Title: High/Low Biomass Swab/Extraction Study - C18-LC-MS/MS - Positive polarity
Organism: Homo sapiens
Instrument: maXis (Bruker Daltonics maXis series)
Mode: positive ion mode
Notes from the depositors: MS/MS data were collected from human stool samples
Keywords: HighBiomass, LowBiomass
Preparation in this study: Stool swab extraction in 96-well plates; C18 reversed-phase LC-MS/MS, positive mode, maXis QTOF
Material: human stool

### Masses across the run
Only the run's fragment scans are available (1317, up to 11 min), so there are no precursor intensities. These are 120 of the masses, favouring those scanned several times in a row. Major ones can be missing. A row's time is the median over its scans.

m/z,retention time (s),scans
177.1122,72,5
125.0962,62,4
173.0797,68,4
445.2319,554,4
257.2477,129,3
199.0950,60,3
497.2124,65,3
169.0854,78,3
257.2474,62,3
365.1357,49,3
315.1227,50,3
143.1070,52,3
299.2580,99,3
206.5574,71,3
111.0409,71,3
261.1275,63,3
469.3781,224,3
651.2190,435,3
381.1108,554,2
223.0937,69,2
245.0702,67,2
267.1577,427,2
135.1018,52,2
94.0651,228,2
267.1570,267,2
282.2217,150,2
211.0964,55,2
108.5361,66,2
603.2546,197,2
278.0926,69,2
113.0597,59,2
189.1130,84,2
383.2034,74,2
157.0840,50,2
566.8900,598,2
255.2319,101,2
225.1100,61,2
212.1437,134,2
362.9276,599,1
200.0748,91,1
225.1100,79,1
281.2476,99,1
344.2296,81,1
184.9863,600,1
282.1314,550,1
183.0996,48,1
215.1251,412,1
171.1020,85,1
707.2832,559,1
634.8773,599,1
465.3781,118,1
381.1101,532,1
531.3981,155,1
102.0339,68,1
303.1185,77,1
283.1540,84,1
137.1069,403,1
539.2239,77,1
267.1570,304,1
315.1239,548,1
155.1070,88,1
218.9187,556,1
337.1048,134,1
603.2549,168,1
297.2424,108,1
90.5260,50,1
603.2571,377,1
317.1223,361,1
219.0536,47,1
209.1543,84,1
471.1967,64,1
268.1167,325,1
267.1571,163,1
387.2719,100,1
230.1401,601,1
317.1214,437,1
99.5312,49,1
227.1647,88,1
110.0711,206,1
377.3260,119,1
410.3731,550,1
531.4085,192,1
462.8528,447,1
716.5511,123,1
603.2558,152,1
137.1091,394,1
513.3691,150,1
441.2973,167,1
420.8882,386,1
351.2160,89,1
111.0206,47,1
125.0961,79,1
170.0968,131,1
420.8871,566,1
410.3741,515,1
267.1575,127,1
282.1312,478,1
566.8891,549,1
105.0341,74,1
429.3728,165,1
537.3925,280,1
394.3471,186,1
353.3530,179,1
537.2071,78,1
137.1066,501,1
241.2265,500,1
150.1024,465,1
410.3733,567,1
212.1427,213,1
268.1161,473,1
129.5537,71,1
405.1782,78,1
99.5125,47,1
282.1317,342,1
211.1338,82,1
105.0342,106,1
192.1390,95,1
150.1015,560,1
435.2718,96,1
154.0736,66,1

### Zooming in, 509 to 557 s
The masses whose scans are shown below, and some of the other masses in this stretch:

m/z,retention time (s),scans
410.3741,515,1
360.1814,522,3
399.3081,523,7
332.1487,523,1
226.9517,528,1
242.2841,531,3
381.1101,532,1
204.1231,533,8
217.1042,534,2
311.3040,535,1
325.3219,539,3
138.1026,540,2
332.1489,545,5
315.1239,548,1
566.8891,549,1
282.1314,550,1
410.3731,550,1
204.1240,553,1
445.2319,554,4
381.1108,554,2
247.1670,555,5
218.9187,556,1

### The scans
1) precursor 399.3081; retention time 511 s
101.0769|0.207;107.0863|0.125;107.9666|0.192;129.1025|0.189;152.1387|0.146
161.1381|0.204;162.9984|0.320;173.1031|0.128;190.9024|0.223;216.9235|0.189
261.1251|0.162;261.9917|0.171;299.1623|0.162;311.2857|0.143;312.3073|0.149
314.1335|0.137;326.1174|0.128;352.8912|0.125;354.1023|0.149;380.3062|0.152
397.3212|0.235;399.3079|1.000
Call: By mass alone: 107.0863 C8H11+. No confident formula. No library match.

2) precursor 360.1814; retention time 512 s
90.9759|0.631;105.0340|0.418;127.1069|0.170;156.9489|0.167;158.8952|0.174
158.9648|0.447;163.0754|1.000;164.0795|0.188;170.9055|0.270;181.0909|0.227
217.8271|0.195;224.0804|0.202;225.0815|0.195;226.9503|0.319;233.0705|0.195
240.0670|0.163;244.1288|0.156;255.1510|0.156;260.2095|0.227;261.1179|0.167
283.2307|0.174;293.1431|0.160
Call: Tentative composition C20H26NO5+. Much of the strong signal is not assigned to this ion.

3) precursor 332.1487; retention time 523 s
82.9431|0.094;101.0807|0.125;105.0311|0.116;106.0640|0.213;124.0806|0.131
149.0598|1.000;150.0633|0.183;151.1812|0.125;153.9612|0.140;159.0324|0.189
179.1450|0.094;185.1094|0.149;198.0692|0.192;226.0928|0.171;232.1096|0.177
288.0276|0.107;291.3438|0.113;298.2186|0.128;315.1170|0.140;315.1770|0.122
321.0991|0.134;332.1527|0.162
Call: Tentative composition C18H22NO5+. This scan alone may not settle the call.

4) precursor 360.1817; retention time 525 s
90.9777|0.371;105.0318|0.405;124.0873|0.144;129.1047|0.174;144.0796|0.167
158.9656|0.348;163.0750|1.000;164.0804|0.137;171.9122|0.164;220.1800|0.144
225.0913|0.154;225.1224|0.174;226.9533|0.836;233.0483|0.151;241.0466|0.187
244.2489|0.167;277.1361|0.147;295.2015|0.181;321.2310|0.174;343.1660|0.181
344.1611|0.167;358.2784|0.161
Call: Tentative composition C20H26NO5+. Much of the strong signal is not assigned to this ion.

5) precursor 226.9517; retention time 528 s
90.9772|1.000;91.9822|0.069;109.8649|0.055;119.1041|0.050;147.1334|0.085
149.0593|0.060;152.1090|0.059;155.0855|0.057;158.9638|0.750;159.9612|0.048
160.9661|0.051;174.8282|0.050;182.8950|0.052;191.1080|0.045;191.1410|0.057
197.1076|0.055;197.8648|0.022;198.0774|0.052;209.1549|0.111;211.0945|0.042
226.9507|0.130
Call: Likely salt cluster ion.

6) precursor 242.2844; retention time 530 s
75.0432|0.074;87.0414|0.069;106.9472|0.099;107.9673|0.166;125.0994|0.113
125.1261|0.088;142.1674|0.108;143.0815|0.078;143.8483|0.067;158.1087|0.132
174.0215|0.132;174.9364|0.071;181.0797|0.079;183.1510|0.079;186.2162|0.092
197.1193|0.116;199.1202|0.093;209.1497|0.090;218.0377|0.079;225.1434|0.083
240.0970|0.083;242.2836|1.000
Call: Tentative composition C16H36N+.

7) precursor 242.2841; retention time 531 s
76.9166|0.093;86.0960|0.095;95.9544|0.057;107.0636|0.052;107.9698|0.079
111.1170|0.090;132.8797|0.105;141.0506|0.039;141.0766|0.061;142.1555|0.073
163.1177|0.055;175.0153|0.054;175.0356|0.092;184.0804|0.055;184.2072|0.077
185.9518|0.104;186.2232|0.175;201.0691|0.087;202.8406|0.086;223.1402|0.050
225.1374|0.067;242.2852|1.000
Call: Tentative composition C16H36N+.

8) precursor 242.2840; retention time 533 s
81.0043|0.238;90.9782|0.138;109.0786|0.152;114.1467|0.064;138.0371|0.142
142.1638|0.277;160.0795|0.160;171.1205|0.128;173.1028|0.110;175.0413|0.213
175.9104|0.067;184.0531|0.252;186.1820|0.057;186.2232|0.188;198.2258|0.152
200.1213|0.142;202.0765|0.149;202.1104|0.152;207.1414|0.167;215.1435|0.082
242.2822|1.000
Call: Tentative composition C16H36N+. This scan alone may not settle the call. Much of the strong signal is not assigned to this ion.

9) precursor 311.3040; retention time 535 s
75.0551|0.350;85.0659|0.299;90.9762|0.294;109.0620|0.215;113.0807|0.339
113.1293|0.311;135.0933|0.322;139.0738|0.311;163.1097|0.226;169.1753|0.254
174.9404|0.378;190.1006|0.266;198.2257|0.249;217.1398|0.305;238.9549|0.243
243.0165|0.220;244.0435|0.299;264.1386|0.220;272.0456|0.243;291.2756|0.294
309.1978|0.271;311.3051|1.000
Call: By mass alone: 85.0659 C5H9O+, 75.0551 C2H7N2O+. No confident formula. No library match.

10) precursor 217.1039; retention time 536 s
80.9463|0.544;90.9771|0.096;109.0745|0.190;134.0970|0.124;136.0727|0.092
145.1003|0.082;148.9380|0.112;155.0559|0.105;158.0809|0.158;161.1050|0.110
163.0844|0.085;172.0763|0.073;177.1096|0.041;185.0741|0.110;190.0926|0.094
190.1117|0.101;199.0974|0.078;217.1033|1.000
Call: Neutral losses: HCN to 190.0926. No confident formula. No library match.

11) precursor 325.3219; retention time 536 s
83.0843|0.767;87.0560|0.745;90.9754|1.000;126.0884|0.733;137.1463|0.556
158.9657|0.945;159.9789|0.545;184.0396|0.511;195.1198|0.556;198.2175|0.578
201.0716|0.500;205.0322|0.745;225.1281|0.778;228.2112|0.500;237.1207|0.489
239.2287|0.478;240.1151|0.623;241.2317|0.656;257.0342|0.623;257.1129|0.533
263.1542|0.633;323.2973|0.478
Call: By mass alone: 87.0560 C3H7N2O+, 83.0843 C6H11+. No confident formula. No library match.

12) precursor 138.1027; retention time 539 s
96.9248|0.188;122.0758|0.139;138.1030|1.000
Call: Tentative composition C7H12N3+. This scan alone may not settle the call.

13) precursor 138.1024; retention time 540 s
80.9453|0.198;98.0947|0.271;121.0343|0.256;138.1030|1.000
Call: Tentative composition C7H12N3+. This scan alone may not settle the call.

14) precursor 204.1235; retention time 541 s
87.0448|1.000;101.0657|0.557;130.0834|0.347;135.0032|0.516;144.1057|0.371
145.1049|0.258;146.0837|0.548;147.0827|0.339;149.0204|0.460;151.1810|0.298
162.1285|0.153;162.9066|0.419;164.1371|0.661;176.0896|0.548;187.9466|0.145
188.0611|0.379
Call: Tentative composition C9H18NO4+. This scan alone may not settle the call. Much of the strong signal is not assigned to this ion.

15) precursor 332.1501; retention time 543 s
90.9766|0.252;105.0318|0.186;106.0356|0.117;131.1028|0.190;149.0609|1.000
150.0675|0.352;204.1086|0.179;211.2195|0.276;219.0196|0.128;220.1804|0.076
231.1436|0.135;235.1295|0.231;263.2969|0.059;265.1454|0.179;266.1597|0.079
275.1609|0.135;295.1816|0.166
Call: Tentative composition C18H22NO5+. This scan alone may not settle the call.

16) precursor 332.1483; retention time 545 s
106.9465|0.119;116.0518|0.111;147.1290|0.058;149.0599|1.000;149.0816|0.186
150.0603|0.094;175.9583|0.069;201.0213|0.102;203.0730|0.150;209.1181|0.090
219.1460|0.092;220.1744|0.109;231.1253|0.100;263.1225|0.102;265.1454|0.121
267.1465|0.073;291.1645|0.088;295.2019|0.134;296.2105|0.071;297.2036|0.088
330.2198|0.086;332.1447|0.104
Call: Tentative composition C18H22NO5+. This scan alone may not settle the call.
Peak assignments:
- 265.1454 = C15H21O4+
- 209.1181 = C12H17O3+
- 149.0816 = C6H13O4+
- 149.0599 = C9H9O2+
Possible structures for C18H18O5 [M+NH4]+ (probability):
- Diethylene glycol dibenzoate, O=C(OCCOCCOC(=O)c1ccccc1)c1ccccc1 (0.12)
- something else (0.88)

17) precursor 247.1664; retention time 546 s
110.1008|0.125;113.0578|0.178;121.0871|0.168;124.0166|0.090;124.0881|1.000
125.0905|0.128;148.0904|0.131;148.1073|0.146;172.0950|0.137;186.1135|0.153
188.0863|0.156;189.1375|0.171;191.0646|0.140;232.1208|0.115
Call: The ion at 124.0881 would be the monomer if this is a proton-bound dimer. Formula candidates: C11H23N2O4+, score 0.11. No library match.

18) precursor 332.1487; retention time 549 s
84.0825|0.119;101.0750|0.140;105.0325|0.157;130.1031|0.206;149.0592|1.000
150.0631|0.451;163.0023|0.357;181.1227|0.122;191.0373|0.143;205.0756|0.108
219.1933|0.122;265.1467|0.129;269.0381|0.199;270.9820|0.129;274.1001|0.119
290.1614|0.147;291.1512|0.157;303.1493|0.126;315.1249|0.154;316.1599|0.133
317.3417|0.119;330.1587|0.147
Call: Tentative composition C18H22NO5+.

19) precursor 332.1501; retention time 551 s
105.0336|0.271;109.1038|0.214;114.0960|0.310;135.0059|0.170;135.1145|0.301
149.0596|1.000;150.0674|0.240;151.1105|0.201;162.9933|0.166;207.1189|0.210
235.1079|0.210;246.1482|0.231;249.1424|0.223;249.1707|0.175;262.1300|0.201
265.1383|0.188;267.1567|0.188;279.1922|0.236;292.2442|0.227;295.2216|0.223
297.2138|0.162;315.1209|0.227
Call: Tentative composition C18H22NO5+. Much of the strong signal is not assigned to this ion.

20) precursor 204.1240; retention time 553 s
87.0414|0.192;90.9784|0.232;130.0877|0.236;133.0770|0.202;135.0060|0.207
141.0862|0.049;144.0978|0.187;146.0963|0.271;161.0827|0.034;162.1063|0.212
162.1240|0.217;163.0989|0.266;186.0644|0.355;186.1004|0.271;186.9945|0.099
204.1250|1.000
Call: Tentative composition C9H18NO4+. This scan alone may not settle the call. Much of the strong signal is not assigned to this ion.

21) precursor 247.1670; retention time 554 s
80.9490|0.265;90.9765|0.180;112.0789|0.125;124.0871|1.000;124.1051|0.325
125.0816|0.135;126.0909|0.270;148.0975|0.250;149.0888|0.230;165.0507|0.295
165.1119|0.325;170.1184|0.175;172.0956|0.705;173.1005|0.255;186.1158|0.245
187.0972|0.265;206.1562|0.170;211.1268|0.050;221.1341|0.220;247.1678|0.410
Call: The ion at 124.0871 would be the monomer if this is a proton-bound dimer. Formula candidates: C11H23N2O4+, score 0.10. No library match.

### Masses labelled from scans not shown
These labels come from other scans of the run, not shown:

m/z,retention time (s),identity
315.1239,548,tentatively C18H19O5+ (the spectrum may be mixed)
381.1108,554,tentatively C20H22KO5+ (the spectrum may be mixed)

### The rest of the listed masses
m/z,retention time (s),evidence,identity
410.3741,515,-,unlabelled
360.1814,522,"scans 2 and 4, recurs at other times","tentatively C20H26NO5+ (the spectrum may be mixed) (perhaps background, or a peak's tail)"
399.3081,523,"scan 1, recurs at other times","unlabelled (perhaps background, or a peak's tail)"
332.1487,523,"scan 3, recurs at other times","tentatively C18H22NO5+ (perhaps background, or a peak's tail)"
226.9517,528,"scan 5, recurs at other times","probably a salt cluster ion (perhaps background, or a peak's tail)"
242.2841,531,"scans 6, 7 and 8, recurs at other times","tentatively C16H36N+ (perhaps background, or a peak's tail)"
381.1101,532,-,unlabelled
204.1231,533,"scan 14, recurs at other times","tentatively C9H18NO4+ (the spectrum may be mixed) (perhaps background, or a peak's tail)"
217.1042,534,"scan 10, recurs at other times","unlabelled (perhaps background, or a peak's tail)"
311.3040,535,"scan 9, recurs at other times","unlabelled (perhaps background, or a peak's tail)"
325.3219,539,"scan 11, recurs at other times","unlabelled (perhaps background, or a peak's tail)"
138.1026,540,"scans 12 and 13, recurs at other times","tentatively C7H12N3+ (perhaps background, or a peak's tail)"
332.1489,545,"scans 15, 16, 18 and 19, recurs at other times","tentatively C18H22NO5+ (perhaps background, or a peak's tail)"
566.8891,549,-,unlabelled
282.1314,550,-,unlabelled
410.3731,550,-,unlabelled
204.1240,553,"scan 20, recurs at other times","tentatively C9H18NO4+ (the spectrum may be mixed) (perhaps background, or a peak's tail)"
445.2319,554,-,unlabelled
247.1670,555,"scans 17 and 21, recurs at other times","unlabelled (perhaps background, or a peak's tail)"
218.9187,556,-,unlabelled